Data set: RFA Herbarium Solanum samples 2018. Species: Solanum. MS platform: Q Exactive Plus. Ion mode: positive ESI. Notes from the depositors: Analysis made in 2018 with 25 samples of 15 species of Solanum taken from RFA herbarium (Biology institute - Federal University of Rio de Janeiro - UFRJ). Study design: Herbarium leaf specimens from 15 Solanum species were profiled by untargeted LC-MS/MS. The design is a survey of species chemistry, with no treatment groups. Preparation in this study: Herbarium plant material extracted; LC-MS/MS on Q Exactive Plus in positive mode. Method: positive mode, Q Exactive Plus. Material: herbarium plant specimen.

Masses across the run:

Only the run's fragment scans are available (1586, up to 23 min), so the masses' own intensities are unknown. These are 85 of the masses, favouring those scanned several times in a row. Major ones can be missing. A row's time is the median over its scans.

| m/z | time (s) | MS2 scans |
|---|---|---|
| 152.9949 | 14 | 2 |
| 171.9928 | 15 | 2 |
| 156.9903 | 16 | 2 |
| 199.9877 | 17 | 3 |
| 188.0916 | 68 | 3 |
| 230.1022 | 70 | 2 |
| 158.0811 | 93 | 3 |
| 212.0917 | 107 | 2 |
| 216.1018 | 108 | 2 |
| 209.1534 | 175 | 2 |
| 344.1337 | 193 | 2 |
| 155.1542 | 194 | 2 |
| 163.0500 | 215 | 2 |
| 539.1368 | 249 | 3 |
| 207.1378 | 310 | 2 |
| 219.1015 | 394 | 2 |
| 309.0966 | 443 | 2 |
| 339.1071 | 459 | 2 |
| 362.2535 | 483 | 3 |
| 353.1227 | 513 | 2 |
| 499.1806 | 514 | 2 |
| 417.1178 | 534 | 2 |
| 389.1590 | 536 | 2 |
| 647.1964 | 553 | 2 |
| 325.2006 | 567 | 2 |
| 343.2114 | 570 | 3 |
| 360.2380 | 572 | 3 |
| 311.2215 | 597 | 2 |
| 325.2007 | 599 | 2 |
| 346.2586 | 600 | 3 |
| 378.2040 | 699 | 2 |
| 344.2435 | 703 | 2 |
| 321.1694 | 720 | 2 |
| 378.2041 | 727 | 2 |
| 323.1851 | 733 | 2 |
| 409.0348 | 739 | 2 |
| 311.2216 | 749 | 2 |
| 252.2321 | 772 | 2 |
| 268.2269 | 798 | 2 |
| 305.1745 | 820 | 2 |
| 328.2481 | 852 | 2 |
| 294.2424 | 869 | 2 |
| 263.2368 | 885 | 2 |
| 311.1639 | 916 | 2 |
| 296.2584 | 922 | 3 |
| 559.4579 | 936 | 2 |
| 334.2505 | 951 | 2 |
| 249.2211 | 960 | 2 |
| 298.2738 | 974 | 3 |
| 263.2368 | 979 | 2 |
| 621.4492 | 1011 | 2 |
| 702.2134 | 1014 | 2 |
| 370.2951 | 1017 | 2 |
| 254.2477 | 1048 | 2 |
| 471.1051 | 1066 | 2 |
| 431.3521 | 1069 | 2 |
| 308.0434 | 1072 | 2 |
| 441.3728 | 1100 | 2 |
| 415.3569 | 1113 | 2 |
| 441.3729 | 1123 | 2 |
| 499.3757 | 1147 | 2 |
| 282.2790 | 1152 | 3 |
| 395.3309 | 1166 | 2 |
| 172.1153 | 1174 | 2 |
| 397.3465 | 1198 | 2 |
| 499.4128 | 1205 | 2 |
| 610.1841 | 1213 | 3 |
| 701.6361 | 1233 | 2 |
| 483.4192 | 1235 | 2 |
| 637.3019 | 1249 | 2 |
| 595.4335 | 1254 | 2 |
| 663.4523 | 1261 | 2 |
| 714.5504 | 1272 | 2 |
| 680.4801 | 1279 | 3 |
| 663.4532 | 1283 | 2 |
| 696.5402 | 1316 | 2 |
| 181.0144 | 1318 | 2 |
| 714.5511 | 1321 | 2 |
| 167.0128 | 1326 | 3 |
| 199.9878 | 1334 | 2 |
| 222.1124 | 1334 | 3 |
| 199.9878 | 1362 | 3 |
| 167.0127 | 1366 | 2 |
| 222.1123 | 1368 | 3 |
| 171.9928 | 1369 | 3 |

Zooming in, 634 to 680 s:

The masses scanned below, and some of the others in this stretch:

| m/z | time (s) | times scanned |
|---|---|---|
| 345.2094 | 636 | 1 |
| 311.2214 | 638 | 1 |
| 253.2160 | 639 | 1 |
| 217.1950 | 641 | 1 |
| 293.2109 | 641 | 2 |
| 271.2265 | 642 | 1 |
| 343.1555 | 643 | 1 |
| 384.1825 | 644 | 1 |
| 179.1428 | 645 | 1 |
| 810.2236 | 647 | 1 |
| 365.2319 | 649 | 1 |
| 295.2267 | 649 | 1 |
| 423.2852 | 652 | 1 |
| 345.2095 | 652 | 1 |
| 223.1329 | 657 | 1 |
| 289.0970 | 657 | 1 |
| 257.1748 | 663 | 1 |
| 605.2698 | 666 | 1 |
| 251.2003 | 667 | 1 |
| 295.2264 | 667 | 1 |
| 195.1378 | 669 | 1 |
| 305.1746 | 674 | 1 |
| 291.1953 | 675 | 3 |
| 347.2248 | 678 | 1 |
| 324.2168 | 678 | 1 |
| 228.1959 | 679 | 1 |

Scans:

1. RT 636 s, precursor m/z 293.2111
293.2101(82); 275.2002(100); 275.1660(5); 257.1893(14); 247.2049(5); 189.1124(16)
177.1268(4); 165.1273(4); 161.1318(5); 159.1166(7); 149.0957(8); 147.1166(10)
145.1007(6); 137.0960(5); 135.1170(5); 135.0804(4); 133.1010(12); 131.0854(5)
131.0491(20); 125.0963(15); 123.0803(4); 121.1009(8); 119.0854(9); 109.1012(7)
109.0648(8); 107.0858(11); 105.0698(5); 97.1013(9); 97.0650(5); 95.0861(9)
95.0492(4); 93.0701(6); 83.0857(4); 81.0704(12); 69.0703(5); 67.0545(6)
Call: Ion formula C18H29O3+; adduct and structure open.
Annotated peaks:
67.0545: C5H7+
69.0703: C5H9+
81.0704: C6H9+
83.0857: C6H11+
93.0701: C7H9+
95.0861: C7H11+
97.0650: C6H9O+
97.1013: C7H13+
105.0698: C8H9+
107.0858: C8H11+
109.0648: C7H9O+
109.1012: C8H13+
119.0854: C9H11+
121.1009: C9H13+
125.0963: C8H13O+
131.0491: C9H7O+
131.0854: C10H11+
133.1010: C10H13+
135.0804: C9H11O+
135.1170: C10H15+
137.0960: C9H13O+
145.1007: C11H13+
147.1166: C11H15+
149.0957: C10H13O+
159.1166: C12H15+
161.1318: C12H17+
165.1273: C11H17O+
177.1268: C12H17O+
247.2049: C17H27O+ (loss of CH2O2)
257.1893: C18H25O+ (loss of 2 H2O)
275.2002: C18H27O2+ (loss of H2O)
293.2101: precursor

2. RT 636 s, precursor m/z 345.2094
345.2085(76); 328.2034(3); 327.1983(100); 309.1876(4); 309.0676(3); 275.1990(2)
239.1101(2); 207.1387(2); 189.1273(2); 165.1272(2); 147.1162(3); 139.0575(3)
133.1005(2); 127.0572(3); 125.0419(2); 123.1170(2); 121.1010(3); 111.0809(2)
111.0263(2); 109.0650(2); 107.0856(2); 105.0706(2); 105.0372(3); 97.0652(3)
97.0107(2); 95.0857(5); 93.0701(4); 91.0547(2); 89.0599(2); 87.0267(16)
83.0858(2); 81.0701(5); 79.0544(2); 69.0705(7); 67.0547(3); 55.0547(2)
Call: Level 4: C18H32O4S | [M+H]+.
Annotated peaks:
69.0705: C5H9+
81.0701: C6H9+
87.0267: C4H7S+
95.0857: C7H11+
309.1876: C18H29O2S+ (loss of 2 H2O)
327.1983: C18H31O3S+ (loss of H2O)
345.2085: precursor

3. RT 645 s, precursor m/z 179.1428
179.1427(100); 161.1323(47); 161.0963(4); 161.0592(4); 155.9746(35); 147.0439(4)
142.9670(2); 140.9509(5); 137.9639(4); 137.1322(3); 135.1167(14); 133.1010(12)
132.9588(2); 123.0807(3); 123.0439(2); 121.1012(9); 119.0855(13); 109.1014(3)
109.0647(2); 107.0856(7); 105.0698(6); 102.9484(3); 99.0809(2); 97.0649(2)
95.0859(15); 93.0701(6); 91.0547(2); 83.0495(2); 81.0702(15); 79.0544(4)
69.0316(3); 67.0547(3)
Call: Ion formula C12H19O+; adduct and structure open.
Annotated peaks:
67.0547: C5H7+
79.0544: C6H7+
81.0702: C6H9+ (loss of C6H10O)
83.0495: C5H7O+ (loss of C7H12)
91.0547: C7H7+ (loss of C5H12O)
93.0701: C7H9+ (loss of C5H10O)
95.0859: C7H11+ (loss of C5H8O)
97.0649: C6H9O+ (loss of C6H10)
99.0809: C6H11O+ (loss of C6H8)
105.0698: C8H9+ (loss of C4H10O)
107.0856: C8H11+ (loss of C4H8O)
109.1014: C8H13+ (loss of C4H6O)
119.0855: C9H11+ (loss of C3H8O)
121.1012: C9H13+ (loss of C3H6O)
123.0807: C8H11O+ (loss of C4H8)
133.1010: C10H13+ (loss of C2H6O)
135.1167: C10H15+ (loss of C2H4O)
137.1322: C10H17+ (loss of C2H2O)
161.1323: C12H17+ (loss of H2O)
179.1427: precursor

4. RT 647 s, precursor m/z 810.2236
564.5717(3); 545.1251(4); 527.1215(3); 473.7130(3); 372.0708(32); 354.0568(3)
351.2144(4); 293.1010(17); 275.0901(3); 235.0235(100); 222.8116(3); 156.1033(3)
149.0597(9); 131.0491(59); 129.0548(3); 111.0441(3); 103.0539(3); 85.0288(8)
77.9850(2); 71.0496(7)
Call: By mass alone: 85.0288 C4H5O2+, 71.0496 C4H7O+. Formula: undetermined. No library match.

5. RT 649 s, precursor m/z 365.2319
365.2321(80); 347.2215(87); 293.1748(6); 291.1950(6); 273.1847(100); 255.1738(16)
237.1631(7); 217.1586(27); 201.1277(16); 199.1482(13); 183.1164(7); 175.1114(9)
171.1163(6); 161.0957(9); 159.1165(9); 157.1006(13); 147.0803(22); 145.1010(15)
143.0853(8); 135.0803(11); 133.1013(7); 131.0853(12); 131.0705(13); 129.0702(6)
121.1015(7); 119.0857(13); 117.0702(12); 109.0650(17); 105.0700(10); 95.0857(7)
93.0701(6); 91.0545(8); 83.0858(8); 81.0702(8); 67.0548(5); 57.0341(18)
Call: Ion formula C21H33O5+; adduct and structure open.
Annotated peaks:
57.0341: C3H5O+
67.0548: C5H7+
81.0702: C6H9+
83.0858: C6H11+
91.0545: C7H7+
93.0701: C7H9+
95.0857: C7H11+
105.0700: C8H9+
109.0650: C7H9O+
117.0702: C9H9+
119.0857: C9H11+
121.1015: C9H13+
129.0702: C10H9+
131.0705: C6H11O3+
131.0853: C10H11+
133.1013: C10H13+
135.0803: C9H11O+
143.0853: C11H11+
145.1010: C11H13+
147.0803: C10H11O+
157.1006: C12H13+
159.1165: C12H15+
161.0957: C11H13O+
171.1163: C13H15+
175.1114: C12H15O+
183.1164: C14H15+
199.1482: C15H19+
201.1277: C14H17O+
217.1586: C15H21O+
237.1631: C18H21+
255.1738: C18H23O+
273.1847: C18H25O2+ (loss of C3H8O3)
291.1950: C18H27O3+ (loss of C3H6O2)
293.1748: C17H25O4+ (loss of C4H8O)
347.2215: C21H31O4+ (loss of H2O)
365.2321: precursor

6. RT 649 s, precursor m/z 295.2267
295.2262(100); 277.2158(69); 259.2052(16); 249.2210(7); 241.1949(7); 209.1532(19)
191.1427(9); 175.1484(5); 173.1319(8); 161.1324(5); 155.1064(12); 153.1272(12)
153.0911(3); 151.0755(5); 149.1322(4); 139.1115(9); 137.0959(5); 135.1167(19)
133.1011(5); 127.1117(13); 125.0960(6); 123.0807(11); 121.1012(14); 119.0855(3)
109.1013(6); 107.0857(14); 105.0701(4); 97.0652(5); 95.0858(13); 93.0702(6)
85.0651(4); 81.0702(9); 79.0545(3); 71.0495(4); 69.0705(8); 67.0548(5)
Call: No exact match. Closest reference: FA 18:2;O3 ([M+H-2H2O]+ 293.2111), shifted by +2.0157 (+H2). (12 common, 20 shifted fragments) That gives C18H31O3+. Treat the relationship as a lead only.
Annotated peaks:
67.0548: C5H7+
69.0705: C5H9+
79.0545: C6H7+
81.0702: C6H9+
93.0702: C7H9+
95.0858: C7H11+
97.0652: C6H9O+
105.0701: C8H9+
107.0857: C8H11+
109.1013: C8H13+
119.0855: C9H11+
121.1012: C9H13+
123.0807: C8H11O+
125.0960: C8H13O+
127.1117: C8H15O+
133.1011: C10H13+
135.1167: C10H15+
137.0959: C9H13O+
139.1115: C9H15O+
149.1322: C11H17+
153.1272: C10H17O+
161.1324: C12H17+
175.1484: C13H19+
241.1949: C18H25+ (loss of 3 H2O)
249.2210: C17H29O+ (loss of CH2O2)
259.2052: C18H27O+ (loss of 2 H2O)
277.2158: C18H29O2+ (loss of H2O)
295.2262: precursor

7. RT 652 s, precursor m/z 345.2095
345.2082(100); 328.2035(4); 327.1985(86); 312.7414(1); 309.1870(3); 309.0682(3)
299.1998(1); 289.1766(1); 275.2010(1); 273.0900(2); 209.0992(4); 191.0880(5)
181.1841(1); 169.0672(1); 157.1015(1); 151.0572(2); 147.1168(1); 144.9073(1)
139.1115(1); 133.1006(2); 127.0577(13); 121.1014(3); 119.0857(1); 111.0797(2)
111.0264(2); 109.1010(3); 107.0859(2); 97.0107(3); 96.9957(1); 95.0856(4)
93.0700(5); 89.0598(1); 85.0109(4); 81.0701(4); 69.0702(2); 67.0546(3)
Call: Formula C18H32O4S ([M+H]+), rings plus double bonds: 3. No structure assigned.
Annotated peaks:
81.0701: C6H9+
85.0109: C4H5S+
93.0700: C7H9+
95.0856: C7H11+
127.0577: C7H11S+
327.1985: C18H31O3S+ (loss of H2O)
345.2082: precursor

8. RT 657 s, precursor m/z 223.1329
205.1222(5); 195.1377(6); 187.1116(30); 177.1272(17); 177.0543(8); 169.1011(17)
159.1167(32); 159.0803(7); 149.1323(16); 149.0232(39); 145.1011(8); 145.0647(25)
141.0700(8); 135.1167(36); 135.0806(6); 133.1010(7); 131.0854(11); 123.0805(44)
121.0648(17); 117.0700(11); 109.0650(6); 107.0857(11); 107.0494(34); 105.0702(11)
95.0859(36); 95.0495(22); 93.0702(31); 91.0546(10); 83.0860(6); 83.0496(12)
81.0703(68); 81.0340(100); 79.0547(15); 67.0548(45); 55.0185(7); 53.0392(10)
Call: Ion formula C13H19O3+; adduct and structure open.
Annotated peaks:
53.0392: C4H5+
55.0185: C3H3O+
67.0548: C5H7+
79.0547: C6H7+
81.0340: C5H5O+
81.0703: C6H9+
83.0496: C5H7O+
83.0860: C6H11+
91.0546: C7H7+
93.0702: C7H9+
95.0495: C6H7O+
95.0859: C7H11+
105.0702: C8H9+
107.0494: C7H7O+
107.0857: C8H11+
109.0650: C7H9O+
117.0700: C9H9+
121.0648: C8H9O+
123.0805: C8H11O+
131.0854: C10H11+ (loss of C3H8O3)
133.1010: C10H13+ (loss of C3H6O3)
135.0806: C9H11O+ (loss of C4H8O2)
135.1167: C10H15+ (loss of C3H4O3)
141.0700: C11H9+
145.0647: C10H9O+
145.1011: C11H13+ (loss of C2H6O3)
149.1323: C11H17+ (loss of C2H2O3)
159.0803: C11H11O+
159.1167: C12H15+ (loss of CH2O2 + H2O)
169.1011: C13H13+ (loss of 3 H2O)
177.1272: C12H17O+ (loss of CH2O2)
187.1116: C13H15O+ (loss of 2 H2O)
195.1377: C12H19O2+ (loss of CO)
205.1222: C13H17O2+ (loss of H2O)

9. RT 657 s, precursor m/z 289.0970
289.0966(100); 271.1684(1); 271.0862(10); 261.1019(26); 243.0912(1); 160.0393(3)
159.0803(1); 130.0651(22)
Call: Likely formula C18H12N2O2 ([M+H]+, ion C18H13N2O2+).
Annotated peaks:
130.0651: C9H8N+
160.0393: C9H6NO2+
261.1019: C17H13N2O+ (loss of CO)
271.0862: C18H11N2O+ (loss of H2O)
289.0966: precursor

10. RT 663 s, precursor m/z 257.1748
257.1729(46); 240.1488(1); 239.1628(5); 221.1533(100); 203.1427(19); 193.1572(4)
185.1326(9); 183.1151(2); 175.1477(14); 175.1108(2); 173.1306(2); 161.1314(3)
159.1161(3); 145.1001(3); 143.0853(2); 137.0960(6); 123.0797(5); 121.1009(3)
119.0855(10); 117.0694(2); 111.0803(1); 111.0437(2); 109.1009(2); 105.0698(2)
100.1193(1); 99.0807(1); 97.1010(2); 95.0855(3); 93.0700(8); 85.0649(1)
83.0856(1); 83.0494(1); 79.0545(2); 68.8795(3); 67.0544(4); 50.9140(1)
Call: Ion formula C14H25O4+; adduct and structure open.
Annotated peaks:
93.0700: C7H9+
119.0855: C9H11+
123.0797: C8H11O+
137.0960: C9H13O+
175.1477: C13H19+
185.1326: C14H17+
203.1427: C14H19O+ (loss of 3 H2O)
221.1533: C14H21O2+ (loss of 2 H2O)
257.1729: precursor

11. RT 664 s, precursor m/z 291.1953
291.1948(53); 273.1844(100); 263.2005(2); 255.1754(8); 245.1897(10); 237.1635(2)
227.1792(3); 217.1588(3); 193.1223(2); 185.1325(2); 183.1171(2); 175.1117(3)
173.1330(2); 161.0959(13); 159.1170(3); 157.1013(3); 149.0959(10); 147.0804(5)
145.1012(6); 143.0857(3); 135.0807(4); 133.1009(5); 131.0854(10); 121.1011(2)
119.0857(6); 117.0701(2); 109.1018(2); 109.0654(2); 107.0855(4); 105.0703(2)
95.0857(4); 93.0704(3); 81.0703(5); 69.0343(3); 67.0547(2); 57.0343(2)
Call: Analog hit: FA 18:2;O3 | [M+H-2H2O]+ | delta -2.0157 | -H2. (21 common, 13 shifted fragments) That gives C18H27O3+. The formula is firmer than the structure.
Annotated peaks:
67.0547: C5H7+
81.0703: C6H9+
93.0704: C7H9+
95.0857: C7H11+
105.0703: C8H9+
107.0855: C8H11+
109.0654: C7H9O+
109.1018: C8H13+
117.0701: C9H9+
119.0857: C9H11+
121.1011: C9H13+
131.0854: C10H11+
133.1009: C10H13+
135.0807: C9H11O+
143.0857: C11H11+
145.1012: C11H13+
147.0804: C10H11O+
149.0959: C10H13O+
157.1013: C12H13+
159.1170: C12H15+
161.0959: C11H13O+
173.1330: C13H17+
227.1792: C17H23+ (loss of CH2O2 + H2O)
237.1635: C18H21+ (loss of 3 H2O)
245.1897: C17H25O+ (loss of CH2O2)
273.1844: C18H25O2+ (loss of H2O)
291.1948: precursor

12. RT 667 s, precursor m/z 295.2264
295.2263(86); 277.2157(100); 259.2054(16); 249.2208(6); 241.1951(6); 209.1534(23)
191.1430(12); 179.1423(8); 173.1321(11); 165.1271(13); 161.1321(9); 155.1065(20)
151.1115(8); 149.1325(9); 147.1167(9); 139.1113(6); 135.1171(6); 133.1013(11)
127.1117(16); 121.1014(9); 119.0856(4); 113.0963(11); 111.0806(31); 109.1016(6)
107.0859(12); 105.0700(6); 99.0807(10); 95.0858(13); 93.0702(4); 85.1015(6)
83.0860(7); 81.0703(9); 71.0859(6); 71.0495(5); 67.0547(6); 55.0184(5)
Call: Likely formula C18H30O3 ([M+H]+, ion C18H31O3+).
Annotated peaks:
55.0184: C3H3O+
67.0547: C5H7+
71.0495: C4H7O+
71.0859: C5H11+
81.0703: C6H9+
83.0860: C6H11+
85.1015: C6H13+
93.0702: C7H9+
95.0858: C7H11+
99.0807: C6H11O+
105.0700: C8H9+
107.0859: C8H11+
109.1016: C8H13+
111.0806: C7H11O+
113.0963: C7H13O+
121.1014: C9H13+
127.1117: C8H15O+
133.1013: C10H13+
135.1171: C10H15+
139.1113: C9H15O+
147.1167: C11H15+
149.1325: C11H17+
151.1115: C10H15O+
155.1065: C9H15O2+
161.1321: C12H17+
165.1271: C11H17O+
179.1423: C12H19O+
191.1430: C13H19O+
209.1534: C13H21O2+ (loss of C5H10O)
241.1951: C18H25+ (loss of 3 H2O)
249.2208: C17H29O+ (loss of CH2O2)
259.2054: C18H27O+ (loss of 2 H2O)
277.2157: C18H29O2+ (loss of H2O)
295.2263: precursor

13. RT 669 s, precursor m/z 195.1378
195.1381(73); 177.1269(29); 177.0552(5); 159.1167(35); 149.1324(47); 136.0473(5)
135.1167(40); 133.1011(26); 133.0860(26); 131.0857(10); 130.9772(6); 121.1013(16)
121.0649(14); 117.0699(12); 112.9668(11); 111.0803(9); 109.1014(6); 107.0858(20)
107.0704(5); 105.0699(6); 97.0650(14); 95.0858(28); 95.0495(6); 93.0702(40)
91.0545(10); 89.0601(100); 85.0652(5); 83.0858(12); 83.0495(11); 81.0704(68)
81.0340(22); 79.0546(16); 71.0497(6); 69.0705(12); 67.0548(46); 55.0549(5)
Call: Ion formula C12H19O2+; adduct and structure open.
Annotated peaks:
55.0549: C4H7+
67.0548: C5H7+
69.0705: C5H9+
71.0497: C4H7O+
79.0546: C6H7+
81.0340: C5H5O+
81.0704: C6H9+
83.0495: C5H7O+
83.0858: C6H11+
85.0652: C5H9O+
91.0545: C7H7+
93.0702: C7H9+
95.0495: C6H7O+
95.0858: C7H11+
97.0650: C6H9O+ (loss of C6H10O)
105.0699: C8H9+ (loss of C4H10O2)
107.0858: C8H11+ (loss of C4H8O2)
109.1014: C8H13+ (loss of C4H6O2)
111.0803: C7H11O+ (loss of C5H8O)
117.0699: C9H9+
121.0649: C8H9O+ (loss of C4H10O)
121.1013: C9H13+ (loss of C3H6O2)
131.0857: C10H11+
133.1011: C10H13+ (loss of C2H6O2)
135.1167: C10H15+ (loss of C2H4O2)
149.1324: C11H17+ (loss of CH2O2)
159.1167: C12H15+ (loss of 2 H2O)
177.1269: C12H17O+ (loss of H2O)
195.1381: precursor

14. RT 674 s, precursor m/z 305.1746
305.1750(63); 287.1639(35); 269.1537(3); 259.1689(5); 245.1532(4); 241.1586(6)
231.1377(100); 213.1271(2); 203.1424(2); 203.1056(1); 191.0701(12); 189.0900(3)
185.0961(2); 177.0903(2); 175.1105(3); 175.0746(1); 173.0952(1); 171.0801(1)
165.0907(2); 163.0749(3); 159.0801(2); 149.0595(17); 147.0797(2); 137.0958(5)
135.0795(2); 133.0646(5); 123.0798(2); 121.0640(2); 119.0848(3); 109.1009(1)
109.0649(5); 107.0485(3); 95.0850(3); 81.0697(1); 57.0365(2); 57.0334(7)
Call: Ion formula C18H25O4+; adduct and structure open.
Annotated peaks:
57.0334: C3H5O+
109.0649: C7H9O+
133.0646: C9H9O+
137.0958: C9H13O+
149.0595: C9H9O2+
191.0701: C11H11O3+
231.1377: C15H19O2+ (loss of C3H6O2)
241.1586: C17H21O+ (loss of CH2O2 + H2O)
245.1532: C16H21O2+ (loss of C2H4O2)
259.1689: C17H23O2+ (loss of CH2O2)
287.1639: C18H23O3+ (loss of H2O)
305.1750: precursor

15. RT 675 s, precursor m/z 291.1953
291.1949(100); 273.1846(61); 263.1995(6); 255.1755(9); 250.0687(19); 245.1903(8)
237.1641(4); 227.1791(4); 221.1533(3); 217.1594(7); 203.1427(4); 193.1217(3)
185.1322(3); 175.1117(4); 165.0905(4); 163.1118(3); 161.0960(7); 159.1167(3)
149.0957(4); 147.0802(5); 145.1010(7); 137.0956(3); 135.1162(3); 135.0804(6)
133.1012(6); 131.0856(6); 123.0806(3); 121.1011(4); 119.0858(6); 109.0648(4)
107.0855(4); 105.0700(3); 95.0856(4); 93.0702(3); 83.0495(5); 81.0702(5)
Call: Ion formula C18H27O3+; adduct and structure open.
Annotated peaks:
81.0702: C6H9+
83.0495: C5H7O+
93.0702: C7H9+
95.0856: C7H11+
105.0700: C8H9+
107.0855: C8H11+
109.0648: C7H9O+
119.0858: C9H11+
121.1011: C9H13+
123.0806: C8H11O+
131.0856: C10H11+
133.1012: C10H13+
135.0804: C9H11O+
135.1162: C10H15+
137.0956: C9H13O+
145.1010: C11H13+
147.0802: C10H11O+
149.0957: C10H13O+
159.1167: C12H15+
161.0960: C11H13O+
163.1118: C11H15O+
165.0905: C10H13O2+
175.1117: C12H15O+
185.1322: C14H17+
193.1217: C12H17O2+ (loss of C6H10O)
203.1427: C14H19O+ (loss of C4H8O2)
217.1594: C15H21O+ (loss of C3H6O2)
221.1533: C14H21O2+ (loss of C4H6O)
227.1791: C17H23+ (loss of CH2O2 + H2O)
237.1641: C18H21+ (loss of 3 H2O)
245.1903: C17H25O+ (loss of CH2O2)
273.1846: C18H25O2+ (loss of H2O)
291.1949: precursor

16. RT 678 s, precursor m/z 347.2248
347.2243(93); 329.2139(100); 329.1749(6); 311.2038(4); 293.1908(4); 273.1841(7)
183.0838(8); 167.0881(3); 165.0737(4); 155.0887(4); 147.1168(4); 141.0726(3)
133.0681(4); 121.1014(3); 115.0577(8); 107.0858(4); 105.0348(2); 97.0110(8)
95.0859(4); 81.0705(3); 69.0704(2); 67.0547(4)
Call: Ion formula probably C18H35O4S+.
Annotated peaks:
95.0859: C7H11+
97.0110: C5H5S+
115.0577: C6H11S+
133.0681: C6H13OS+
147.1168: C11H15+
183.0838: C10H15OS+
311.2038: C18H31O2S+ (loss of 2 H2O)
329.2139: C18H33O3S+ (loss of H2O)
347.2243: precursor

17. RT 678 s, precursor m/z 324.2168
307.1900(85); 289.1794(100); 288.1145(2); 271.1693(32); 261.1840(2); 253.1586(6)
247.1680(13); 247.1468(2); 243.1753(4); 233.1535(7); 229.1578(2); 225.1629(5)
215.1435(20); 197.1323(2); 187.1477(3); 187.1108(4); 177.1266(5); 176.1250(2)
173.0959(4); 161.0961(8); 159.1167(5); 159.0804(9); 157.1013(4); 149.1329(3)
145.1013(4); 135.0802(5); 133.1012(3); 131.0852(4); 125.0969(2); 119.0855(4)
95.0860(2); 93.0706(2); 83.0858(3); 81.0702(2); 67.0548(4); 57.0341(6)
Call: Likely formula C18H26O4 ([M+NH4]+, ion C18H30NO4+).
Annotated peaks:
57.0341: C3H5O+
67.0548: C5H7+
131.0852: C10H11+
135.0802: C9H11O+
159.0804: C11H11O+
159.1167: C12H15+
161.0961: C11H13O+
173.0959: C12H13O+
177.1266: C12H17O+
215.1435: C15H19O+
225.1629: C17H21+
233.1535: C15H21O2+ (loss of C3H9NO2)
253.1586: C18H21O+
271.1693: C18H23O2+ (loss of 2 H2O + NH3)
289.1794: C18H25O3+ (loss of H2O + NH3)
307.1900: C18H27O4+ (loss of NH3)

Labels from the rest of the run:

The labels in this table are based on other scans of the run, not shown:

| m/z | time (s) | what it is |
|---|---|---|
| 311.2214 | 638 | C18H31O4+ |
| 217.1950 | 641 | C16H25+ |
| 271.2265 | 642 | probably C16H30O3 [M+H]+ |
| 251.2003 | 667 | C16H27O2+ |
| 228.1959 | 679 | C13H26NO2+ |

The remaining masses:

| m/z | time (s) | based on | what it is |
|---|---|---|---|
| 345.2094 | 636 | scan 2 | probably C18H32O4S [M+H]+ |
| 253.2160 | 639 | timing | probably [M+H-H2O]+ of the molecule that gives 271.2265 (C16H30O3) |
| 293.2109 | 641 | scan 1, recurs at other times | C18H29O3+ (perhaps background, or a peak's tail) |
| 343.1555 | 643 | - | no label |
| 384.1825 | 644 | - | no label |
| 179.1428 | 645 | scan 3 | C12H19O+ |
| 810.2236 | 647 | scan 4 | no label |
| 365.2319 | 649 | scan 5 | C21H33O5+ |
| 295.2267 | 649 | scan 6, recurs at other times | C18H31O3+ (perhaps background, or a peak's tail) |
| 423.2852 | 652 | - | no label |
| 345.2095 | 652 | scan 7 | probably C18H32O4S [M+H]+ |
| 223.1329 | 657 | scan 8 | C13H19O3+ |
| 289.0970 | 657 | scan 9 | probably C18H12N2O2 [M+H]+ |
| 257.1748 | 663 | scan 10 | C14H25O4+ |
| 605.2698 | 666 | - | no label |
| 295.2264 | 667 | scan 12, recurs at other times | probably C18H30O3 [M+H]+ (perhaps background, or a peak's tail) |
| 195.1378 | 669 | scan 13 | C12H19O2+ |
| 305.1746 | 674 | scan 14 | C18H25O4+ |
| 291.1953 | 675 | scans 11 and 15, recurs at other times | C18H27O3+ (perhaps background, or a peak's tail) |
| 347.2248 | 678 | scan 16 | tentatively C18H35O4S+ |
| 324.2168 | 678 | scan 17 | probably C18H26O4 [M+NH4]+ |

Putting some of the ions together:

- At 642 s, 2 masses probably come from one molecule, C16H30O3: 271.2265 [M+H]+ and 253.2160 [M+H-H2O]+.